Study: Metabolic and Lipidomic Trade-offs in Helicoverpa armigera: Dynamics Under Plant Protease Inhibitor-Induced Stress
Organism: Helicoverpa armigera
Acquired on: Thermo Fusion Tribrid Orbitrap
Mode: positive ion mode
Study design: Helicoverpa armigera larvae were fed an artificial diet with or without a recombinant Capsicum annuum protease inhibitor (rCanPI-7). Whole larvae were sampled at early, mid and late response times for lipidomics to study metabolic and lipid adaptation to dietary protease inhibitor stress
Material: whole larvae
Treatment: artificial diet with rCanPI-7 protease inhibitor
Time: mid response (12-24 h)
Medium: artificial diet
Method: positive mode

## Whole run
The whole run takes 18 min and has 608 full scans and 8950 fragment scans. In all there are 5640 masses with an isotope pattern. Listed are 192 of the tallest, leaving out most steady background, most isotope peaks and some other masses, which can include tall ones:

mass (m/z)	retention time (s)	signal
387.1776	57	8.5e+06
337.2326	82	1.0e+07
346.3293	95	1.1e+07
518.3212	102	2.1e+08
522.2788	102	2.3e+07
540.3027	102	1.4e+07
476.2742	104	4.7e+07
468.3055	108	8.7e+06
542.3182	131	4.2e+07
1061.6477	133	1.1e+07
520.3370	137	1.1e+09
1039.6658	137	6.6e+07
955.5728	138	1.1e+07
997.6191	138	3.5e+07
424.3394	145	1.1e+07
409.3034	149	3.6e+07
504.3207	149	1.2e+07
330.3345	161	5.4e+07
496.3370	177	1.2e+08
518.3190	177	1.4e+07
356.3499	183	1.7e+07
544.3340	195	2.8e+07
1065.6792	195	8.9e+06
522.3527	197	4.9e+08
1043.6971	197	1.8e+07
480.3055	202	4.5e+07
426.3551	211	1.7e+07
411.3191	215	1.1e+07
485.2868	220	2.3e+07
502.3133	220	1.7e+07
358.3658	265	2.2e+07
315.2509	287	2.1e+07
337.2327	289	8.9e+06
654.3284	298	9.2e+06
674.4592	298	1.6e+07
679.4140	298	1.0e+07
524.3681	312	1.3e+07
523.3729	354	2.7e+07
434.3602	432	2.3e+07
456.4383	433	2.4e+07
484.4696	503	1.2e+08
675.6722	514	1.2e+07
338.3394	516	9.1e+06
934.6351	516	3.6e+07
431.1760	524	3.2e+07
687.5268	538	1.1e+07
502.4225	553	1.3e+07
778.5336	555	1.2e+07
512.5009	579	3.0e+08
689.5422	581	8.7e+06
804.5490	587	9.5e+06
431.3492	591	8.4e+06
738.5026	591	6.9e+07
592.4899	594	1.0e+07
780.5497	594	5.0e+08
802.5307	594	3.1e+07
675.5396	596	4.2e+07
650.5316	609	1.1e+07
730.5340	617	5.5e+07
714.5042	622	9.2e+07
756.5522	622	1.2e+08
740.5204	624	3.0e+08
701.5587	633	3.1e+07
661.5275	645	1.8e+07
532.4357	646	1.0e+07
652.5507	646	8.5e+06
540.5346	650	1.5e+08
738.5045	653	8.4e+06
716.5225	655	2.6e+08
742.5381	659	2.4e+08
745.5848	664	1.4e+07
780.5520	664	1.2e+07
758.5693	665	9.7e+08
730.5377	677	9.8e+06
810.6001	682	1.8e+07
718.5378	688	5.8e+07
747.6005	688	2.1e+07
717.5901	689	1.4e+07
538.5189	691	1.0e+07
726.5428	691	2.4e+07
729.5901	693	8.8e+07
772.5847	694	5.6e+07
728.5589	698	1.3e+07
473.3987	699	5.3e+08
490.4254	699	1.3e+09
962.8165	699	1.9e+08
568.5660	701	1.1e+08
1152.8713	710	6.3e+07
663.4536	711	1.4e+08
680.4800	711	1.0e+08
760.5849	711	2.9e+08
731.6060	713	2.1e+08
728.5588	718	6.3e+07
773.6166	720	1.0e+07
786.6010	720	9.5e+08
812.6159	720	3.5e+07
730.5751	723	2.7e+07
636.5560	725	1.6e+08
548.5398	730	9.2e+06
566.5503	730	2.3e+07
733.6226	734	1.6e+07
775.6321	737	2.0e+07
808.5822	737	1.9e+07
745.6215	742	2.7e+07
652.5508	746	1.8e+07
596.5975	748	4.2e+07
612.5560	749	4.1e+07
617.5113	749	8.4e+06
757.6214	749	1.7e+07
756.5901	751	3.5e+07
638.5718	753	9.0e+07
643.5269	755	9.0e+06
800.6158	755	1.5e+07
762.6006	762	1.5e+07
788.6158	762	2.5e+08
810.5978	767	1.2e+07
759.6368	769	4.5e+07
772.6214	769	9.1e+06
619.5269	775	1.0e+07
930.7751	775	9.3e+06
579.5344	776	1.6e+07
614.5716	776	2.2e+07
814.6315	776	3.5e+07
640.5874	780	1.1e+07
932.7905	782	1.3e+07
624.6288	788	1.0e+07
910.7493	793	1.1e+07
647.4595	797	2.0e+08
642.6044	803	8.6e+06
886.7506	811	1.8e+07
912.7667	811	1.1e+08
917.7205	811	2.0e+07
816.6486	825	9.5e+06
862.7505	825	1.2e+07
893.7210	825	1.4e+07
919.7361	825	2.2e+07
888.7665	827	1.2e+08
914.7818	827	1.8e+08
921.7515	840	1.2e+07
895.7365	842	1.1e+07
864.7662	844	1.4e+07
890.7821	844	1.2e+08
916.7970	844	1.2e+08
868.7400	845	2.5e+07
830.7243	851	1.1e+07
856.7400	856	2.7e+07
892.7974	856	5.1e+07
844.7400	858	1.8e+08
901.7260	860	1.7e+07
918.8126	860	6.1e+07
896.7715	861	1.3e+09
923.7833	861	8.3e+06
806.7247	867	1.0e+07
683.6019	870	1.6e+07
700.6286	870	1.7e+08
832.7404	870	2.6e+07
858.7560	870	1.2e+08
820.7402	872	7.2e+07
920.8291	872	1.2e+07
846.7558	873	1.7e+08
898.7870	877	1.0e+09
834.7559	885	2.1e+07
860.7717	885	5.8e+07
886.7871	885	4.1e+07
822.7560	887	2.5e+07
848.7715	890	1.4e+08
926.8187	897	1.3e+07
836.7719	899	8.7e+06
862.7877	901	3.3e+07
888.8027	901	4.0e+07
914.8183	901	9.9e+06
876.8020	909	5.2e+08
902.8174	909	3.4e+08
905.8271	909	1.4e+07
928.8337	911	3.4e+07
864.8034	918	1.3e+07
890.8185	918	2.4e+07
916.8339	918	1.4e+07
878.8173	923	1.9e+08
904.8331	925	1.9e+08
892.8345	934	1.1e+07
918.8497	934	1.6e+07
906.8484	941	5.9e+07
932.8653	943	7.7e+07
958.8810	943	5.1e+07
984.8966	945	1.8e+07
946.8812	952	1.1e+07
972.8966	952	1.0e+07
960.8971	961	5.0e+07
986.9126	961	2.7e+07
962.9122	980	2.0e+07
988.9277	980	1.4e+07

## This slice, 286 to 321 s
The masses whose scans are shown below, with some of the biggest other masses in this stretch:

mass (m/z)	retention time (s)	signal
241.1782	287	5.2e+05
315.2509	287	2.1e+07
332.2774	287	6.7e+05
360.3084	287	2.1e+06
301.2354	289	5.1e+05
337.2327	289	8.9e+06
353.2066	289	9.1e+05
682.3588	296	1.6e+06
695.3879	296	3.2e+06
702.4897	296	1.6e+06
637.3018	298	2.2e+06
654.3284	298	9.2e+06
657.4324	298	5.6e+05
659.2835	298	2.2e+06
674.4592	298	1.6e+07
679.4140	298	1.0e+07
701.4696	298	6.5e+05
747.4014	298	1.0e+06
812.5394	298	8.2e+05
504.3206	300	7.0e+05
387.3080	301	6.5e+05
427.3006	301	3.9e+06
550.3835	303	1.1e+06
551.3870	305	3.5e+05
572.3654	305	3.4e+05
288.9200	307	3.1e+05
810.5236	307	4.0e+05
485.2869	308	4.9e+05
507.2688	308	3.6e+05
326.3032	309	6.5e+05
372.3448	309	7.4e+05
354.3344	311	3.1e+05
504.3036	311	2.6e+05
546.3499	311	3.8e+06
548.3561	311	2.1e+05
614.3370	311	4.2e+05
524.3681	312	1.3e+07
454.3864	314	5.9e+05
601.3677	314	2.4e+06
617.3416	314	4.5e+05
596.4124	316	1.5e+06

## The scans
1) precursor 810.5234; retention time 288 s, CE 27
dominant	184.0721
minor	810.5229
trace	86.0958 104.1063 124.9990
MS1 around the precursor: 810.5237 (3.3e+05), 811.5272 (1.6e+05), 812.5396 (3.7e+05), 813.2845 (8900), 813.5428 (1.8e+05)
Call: Ion C44H77NO10P+, likely [M+H]+ of C44H76NO10P; structure open. Likely class: Glycerophospholipids.
Ranked candidates:
CCCCCCCCCCCCCCCC(=O)OCC(COP(=O)([O-])OCC[N+](C)(C)C)OC(=O)CCCC=CCC1C=CC(=O)C1=CC1OC1CCCCC as [M+H]+: 0.04
CCCCCC=CC=CC(=O)CCCCCCCC(=O)OC(COC(=O)CCCCCCCCc1oc(CCC)c(C)c1C)COP(=O)(O)OCC[N+](C)(C)C as [M+H]+: 0.03
CCC=CCC(O)C=CC=CCCCCCCCC(=O)OC(COC(=O)CCCCCCCCc1oc(CCC)c(C)c1C)COP(=O)(O)OCC[N+](C)(C)C as [M+H]+: 0.03
CCC=CCC(O)C=CC=CCCCCCCCC(=O)OCC(COP(=O)(O)OCC[N+](C)(C)C)OC(=O)CCCCCCCCc1oc(CCC)c(C)c1C as [M+H]+: 0.03
other: 0.87
Peak formulas, by exact mass:
810.5229 C44H77NO10P+ (precursor)
184.0721 C5H15NO4P+

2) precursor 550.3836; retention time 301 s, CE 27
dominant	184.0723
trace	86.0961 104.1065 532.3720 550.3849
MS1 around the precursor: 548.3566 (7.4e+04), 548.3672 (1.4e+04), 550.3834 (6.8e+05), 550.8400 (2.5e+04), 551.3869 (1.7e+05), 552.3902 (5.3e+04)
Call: Lipid LPC 20:1 (C28H56NO7P, [M+H]+); chains and positions are not fixed.
Peak formulas, by exact mass:
550.3849 C28H57NO7P+ (precursor)
184.0723 C5H15NO4P+

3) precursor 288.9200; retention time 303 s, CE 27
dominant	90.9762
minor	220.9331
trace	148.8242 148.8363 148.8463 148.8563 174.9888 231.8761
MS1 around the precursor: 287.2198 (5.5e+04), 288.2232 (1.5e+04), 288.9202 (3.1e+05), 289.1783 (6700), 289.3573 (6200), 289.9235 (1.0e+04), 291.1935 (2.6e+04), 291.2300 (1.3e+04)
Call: Likely inorganic or metal-containing ion.

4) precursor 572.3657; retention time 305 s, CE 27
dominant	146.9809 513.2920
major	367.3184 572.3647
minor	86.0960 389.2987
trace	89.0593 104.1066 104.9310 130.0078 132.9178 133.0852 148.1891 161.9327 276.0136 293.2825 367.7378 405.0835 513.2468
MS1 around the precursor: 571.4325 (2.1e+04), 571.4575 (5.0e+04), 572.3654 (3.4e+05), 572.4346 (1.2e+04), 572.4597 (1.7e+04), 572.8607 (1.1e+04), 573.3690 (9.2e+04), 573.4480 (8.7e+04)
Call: Appears at about the same time as scan 2, and the two masses fit one molecule, C28H56NO7P, as [M+H]+ there and [M+Na]+ here. The ion is then C28H56NNaO7P+.
Peak formulas, by exact mass:
572.3647 C28H56NNaO7P+ (precursor)
513.2920 C25H47NaO7P+ (C3H9N lost)
146.9809 C2H5NaO4P+
86.0960 C5H12N+

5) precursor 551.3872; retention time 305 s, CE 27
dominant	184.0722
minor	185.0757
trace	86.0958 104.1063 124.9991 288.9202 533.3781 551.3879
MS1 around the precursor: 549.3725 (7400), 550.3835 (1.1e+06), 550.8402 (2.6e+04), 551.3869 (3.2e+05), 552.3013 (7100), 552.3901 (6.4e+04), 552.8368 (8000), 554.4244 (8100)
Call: Composition C28H57NO7P+; not identified further. Likely class: Glycerophospholipids. The selected precursor is its M+1 isotope peak.

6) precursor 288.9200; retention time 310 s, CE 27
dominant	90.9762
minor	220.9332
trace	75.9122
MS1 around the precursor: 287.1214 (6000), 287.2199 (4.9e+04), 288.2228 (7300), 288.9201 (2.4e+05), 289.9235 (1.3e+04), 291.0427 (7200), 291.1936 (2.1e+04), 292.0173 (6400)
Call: Likely inorganic or metal-containing ion. This scan alone may not settle the call.

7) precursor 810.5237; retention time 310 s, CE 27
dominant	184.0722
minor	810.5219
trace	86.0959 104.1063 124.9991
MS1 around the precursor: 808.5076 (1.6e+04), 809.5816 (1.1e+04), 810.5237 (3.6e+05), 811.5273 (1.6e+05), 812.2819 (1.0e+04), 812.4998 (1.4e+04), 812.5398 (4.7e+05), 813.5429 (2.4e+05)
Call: Ion C44H77NO10P+, likely [M+H]+ of C44H76NO10P; structure open. Likely class: Glycerophospholipids.
Ranked candidates:
CCCCCCCCCCCCCCCC(=O)OCC(COP(=O)([O-])OCC[N+](C)(C)C)OC(=O)CCCC=CCC1C=CC(=O)C1=CC1OC1CCCCC as [M+H]+: 0.04
CCCCCC=CC=CC(=O)CCCCCCCC(=O)OC(COC(=O)CCCCCCCCc1oc(CCC)c(C)c1C)COP(=O)(O)OCC[N+](C)(C)C as [M+H]+: 0.03
CCC=CCC(O)C=CC=CCCCCCCCC(=O)OC(COC(=O)CCCCCCCCc1oc(CCC)c(C)c1C)COP(=O)(O)OCC[N+](C)(C)C as [M+H]+: 0.03
CCC=CCC(O)C=CC=CCCCCCCCC(=O)OCC(COP(=O)(O)OCC[N+](C)(C)C)OC(=O)CCCCCCCCc1oc(CCC)c(C)c1C as [M+H]+: 0.03
other: 0.87
Peak formulas, by exact mass:
810.5219 C44H77NO10P+ (precursor)
184.0722 C5H15NO4P+

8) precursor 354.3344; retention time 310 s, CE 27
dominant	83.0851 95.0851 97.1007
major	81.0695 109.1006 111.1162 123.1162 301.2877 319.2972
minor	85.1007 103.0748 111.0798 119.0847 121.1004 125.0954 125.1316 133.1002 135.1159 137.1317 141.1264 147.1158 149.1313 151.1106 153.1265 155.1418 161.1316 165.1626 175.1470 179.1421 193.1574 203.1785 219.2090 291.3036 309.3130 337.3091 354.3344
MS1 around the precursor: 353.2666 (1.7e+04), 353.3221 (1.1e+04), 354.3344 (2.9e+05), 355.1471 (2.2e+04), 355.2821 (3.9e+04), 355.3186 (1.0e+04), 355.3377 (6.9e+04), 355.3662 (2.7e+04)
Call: Tentative composition C22H44NO2+.
Peak formulas, by exact mass:
354.3344 C22H44NO2+ (precursor)
337.3091 C22H41O2+ (NH3 lost)
319.2972 C22H39O+ (H2O + NH3 lost)
309.3130 C21H41O+ (CH3NO lost)
301.2877 C22H37+ (2 H2O + NH3 lost)
291.3036 C21H39+ (CH5NO2 lost)
193.1574 C13H21O+
179.1421 C12H19O+
175.1470 C13H19+
165.1626 C12H21+
161.1316 C12H17+
155.1418 C10H19O+
153.1265 C10H17O+
151.1106 C10H15O+
149.1313 C11H17+
147.1158 C11H15+
141.1264 C9H17O+
137.1317 C10H17+
135.1159 C10H15+
133.1002 C10H13+
125.1316 C9H17+
125.0954 C8H13O+
123.1162 C9H15+
121.1004 C9H13+
119.0847 C9H11+
111.1162 C8H15+
111.0798 C7H11O+
109.1006 C8H13+
103.0748 C5H11O2+
97.1007 C7H13+
95.0851 C7H11+
85.1007 C6H13+
83.0851 C6H11+
81.0695 C6H9+

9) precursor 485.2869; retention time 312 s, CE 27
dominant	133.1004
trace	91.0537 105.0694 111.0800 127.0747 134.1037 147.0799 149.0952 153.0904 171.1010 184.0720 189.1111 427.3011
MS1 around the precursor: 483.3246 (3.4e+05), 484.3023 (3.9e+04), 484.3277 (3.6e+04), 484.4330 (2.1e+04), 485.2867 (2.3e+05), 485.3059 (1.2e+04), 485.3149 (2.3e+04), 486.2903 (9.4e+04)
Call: [M+H]+ of C29H40O6, probably CCCc1ccc(C2OC(C(O)CO)C3OC(c4ccc(CCC)cc4)OC(CCC)C3O2)cc1. Likely class: Benzene and substituted derivatives.
Ranked candidates for C29H40O6 [M+H]+:
CCCc1ccc(C2OC(C(O)CO)C3OC(c4ccc(CCC)cc4)OC(CCC)C3O2)cc1: 0.74
other: 0.26
Peak formulas, by exact mass:
171.1010 C9H15O3+
149.0952 C10H13O+
133.1004 C10H13+
91.0537 C7H7+ benzyl/tropylium

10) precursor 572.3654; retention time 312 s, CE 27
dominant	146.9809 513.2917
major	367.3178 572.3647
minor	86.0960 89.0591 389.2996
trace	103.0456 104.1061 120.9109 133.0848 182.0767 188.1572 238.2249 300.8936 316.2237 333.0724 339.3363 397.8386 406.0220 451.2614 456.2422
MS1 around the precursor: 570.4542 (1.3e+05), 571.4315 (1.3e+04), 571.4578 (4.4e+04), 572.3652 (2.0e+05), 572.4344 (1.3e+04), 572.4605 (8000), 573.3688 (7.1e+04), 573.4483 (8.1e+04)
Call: Comes out with scan 2, and together they fit one molecule, C28H56NO7P, as [M+H]+ there and [M+Na]+ here. That would make the ion C28H56NNaO7P+.
Peak formulas, by exact mass:
572.3647 C28H56NNaO7P+ (precursor)
513.2917 C25H47NaO7P+ (C3H9N lost)
146.9809 C2H5NaO4P+
86.0960 C5H12N+

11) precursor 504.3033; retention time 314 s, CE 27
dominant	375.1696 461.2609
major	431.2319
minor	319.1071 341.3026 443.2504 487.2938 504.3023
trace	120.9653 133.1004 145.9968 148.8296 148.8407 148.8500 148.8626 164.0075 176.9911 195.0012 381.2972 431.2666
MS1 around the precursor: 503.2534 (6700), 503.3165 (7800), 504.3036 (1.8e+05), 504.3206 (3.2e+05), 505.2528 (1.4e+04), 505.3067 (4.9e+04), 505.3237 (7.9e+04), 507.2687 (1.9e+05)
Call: Composition C23H48NNaO7P+; not identified further. This scan alone may not settle the call. Some main peaks are unassigned, so the spectrum may be mixed. The spectrum may be mixed.

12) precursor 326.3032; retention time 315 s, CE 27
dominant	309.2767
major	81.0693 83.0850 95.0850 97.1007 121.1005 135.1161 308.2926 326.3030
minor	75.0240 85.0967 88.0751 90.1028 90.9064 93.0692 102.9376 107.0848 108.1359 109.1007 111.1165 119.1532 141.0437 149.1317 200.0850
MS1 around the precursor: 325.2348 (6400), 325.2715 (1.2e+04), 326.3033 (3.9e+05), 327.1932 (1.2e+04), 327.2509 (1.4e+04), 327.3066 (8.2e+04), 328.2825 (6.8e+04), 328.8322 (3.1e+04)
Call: A weak lead: NAE 18:1, C20H39NO2, [M+H]+.
Peak formulas, by exact mass:
326.3030 C20H40NO2+ (precursor)
309.2767 C20H37O2+ (NH3 lost)
308.2926 C20H38NO+ (H2O lost)
149.1317 C11H17+
135.1161 C10H15+
121.1005 C9H13+
111.1165 C8H15+
109.1007 C8H13+
107.0848 C8H11+
97.1007 C7H13+
95.0850 C7H11+
93.0692 C7H9+
88.0751 C4H10NO+
83.0850 C6H11+
81.0693 C6H9+

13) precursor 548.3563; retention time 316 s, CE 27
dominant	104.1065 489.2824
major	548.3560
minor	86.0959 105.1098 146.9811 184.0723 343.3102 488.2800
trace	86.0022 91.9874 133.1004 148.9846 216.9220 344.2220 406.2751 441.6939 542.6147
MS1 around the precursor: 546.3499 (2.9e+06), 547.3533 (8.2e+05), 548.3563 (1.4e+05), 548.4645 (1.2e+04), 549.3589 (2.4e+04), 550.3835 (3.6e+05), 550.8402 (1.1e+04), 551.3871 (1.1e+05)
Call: A weak lead: LPC 18:0 or its isomer PC O-18:0, C26H54NO7P, [M+Na]+. The selected precursor is its M+2 isotope peak.

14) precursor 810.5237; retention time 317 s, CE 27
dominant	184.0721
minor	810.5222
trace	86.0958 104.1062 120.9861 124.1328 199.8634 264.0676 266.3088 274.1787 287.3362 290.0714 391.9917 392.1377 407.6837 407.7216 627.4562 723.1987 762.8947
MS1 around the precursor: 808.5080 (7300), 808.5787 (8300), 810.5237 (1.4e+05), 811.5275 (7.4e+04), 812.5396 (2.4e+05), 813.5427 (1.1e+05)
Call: Ion C44H77NO10P+, likely [M+H]+ of C44H76NO10P; structure open. Likely class: Glycerophospholipids.
Ranked candidates:
CCCCCCCCCCCCCCCC(=O)OCC(COP(=O)([O-])OCC[N+](C)(C)C)OC(=O)CCCC=CCC1C=CC(=O)C1=CC1OC1CCCCC as [M+H]+: 0.04
CCCCCC=CC=CC(=O)CCCCCCCC(=O)OC(COC(=O)CCCCCCCCc1oc(CCC)c(C)c1C)COP(=O)(O)OCC[N+](C)(C)C as [M+H]+: 0.03
CCC=CCC(O)C=CC=CCCCCCCCC(=O)OC(COC(=O)CCCCCCCCc1oc(CCC)c(C)c1C)COP(=O)(O)OCC[N+](C)(C)C as [M+H]+: 0.03
CCC=CCC(O)C=CC=CCCCCCCCC(=O)OCC(COP(=O)(O)OCC[N+](C)(C)C)OC(=O)CCCCCCCCc1oc(CCC)c(C)c1C as [M+H]+: 0.03
other: 0.87
Peak formulas, by exact mass:
810.5222 C44H77NO10P+ (precursor)
184.0721 C5H15NO4P+
86.0958 C5H12N+

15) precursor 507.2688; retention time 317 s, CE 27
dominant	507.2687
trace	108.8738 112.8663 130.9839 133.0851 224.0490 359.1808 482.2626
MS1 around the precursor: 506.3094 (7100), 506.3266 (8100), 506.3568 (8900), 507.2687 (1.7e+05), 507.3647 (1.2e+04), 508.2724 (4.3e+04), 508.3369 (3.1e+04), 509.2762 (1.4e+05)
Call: Tentative composition C29H40NaO6+. This ion alone may not settle the call.

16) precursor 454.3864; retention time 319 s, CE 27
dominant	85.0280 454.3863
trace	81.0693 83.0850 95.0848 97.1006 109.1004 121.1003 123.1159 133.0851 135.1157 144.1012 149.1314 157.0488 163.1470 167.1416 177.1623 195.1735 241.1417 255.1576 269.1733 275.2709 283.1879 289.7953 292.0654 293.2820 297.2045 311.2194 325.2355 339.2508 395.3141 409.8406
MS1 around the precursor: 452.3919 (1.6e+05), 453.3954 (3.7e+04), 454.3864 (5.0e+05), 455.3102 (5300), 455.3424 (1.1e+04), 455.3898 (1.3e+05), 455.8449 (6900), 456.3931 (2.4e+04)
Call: A weak lead: CAR 20:1, C27H52NO4, [M]+.
Peak formulas, by exact mass:
454.3863 C27H52NO4+ (precursor)
395.3141 C24H43O4+ (C3H9N lost)
293.2820 C20H37O+
144.1012 C7H14NO2+
85.0280 C4H5O2+

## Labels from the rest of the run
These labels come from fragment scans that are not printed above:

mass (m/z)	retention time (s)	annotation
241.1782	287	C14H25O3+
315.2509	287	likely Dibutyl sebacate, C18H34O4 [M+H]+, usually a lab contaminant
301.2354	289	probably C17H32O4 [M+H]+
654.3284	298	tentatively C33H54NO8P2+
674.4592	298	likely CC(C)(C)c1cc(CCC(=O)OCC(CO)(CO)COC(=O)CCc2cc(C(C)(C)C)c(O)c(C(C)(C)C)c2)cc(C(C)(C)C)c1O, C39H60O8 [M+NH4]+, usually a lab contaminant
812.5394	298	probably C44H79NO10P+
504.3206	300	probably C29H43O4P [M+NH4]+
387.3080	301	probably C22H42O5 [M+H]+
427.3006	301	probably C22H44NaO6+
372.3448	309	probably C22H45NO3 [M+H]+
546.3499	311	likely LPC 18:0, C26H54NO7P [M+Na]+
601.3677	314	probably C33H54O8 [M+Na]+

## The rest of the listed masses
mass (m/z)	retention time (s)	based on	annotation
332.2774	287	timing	probably [M+NH4]+ of the molecule that gives 315.2509 (likely Dibutyl sebacate), usually a lab contaminant
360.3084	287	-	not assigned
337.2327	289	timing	probably [M+Na]+ of the molecule that gives 315.2509 (likely Dibutyl sebacate), usually a lab contaminant
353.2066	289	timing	probably [M+K]+ of the molecule that gives 315.2509 (likely Dibutyl sebacate), usually a lab contaminant
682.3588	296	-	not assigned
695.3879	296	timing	probably [M+K]+ of the molecule that gives 674.4592 (C39H60O8), usually a lab contaminant
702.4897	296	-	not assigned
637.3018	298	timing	probably [M+H]+ of the molecule that gives 654.3284 (tentatively C33H50O8P2)
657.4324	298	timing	probably [M+H]+ of the molecule that gives 674.4592 (C39H60O8), usually a lab contaminant
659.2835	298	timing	probably [M+Na]+ of the molecule that gives 654.3284 (tentatively C33H50O8P2)
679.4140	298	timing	probably [M+Na]+ of the molecule that gives 674.4592 (C39H60O8), usually a lab contaminant
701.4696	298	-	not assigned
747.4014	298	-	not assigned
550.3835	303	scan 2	LPC 20:1, C28H56NO7P [M+H]+
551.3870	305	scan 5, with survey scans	probably an isotope peak of 550.3835
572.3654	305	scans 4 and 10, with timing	probably [M+Na]+ of the molecule that gives 550.3835 (LPC 20:1)
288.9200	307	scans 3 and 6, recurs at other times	probably an inorganic or metal-containing ion (perhaps background, or a peak's tail)
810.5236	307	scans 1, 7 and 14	probably C44H76NO10P [M+H]+
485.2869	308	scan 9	likely CCCc1ccc(C2OC(C(O)CO)C3OC(c4ccc(CCC)cc4)OC(CCC)C3O2)cc1, C29H40O6 [M+H]+
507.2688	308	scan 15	tentatively C29H40NaO6+
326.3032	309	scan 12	tentatively NAE 18:1, C20H39NO2 [M+H]+
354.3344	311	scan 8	tentatively C22H44NO2+
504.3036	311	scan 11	probably C23H48NNaO7P+ (the spectrum may be mixed)
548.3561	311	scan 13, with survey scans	probably an isotope peak of 546.3499
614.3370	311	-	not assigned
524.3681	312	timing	probably [M+H]+ of the molecule that gives 546.3499 (likely LPC 18:0)
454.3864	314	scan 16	tentatively CAR 20:1, C27H52NO4 [M]+
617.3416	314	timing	probably [M+K]+ of the molecule that gives 601.3677 (C33H54O8)
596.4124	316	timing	probably [M+NH4]+ of the molecule that gives 601.3677 (C33H54O8)

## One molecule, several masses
- At 287 s, 4 masses probably come from one molecule, likely Dibutyl sebacate (C18H34O4), usually a lab contaminant: 315.2509 [M+H]+, 337.2327 [M+Na]+, 332.2774 [M+NH4]+ and 353.2066 [M+K]+.
- At 298 s, 4 masses probably come from one molecule, likely CC(C)(C)c1cc(CCC(=O)OCC(CO)(CO)COC(=O)CCc2cc(C(C)(C)C)c(O)c(C(C)(C)C)c2)cc(C(C)(C)C)c1O (C39H60O8), usually a lab contaminant: 674.4592 [M+NH4]+, 657.4324 [M+H]+, 679.4140 [M+Na]+ and 695.3879 [M+K]+.
- At 298 s, 3 masses probably come from one molecule, C33H50O8P2: 654.3284 [M+NH4]+, 637.3018 [M+H]+ and 659.2835 [M+Na]+.
- At 303 s, 2 masses probably come from one molecule, LPC 20:1 (C28H56NO7P): 550.3835 [M+H]+ and 572.3654 [M+Na]+.
- At 311 s, 2 masses probably come from one molecule, likely LPC 18:0 (C26H54NO7P): 546.3499 [M+Na]+ and 524.3681 [M+H]+.
- At 314 s, 3 masses probably come from one molecule, C33H54O8: 601.3677 [M+Na]+, 596.4124 [M+NH4]+ and 617.3416 [M+K]+.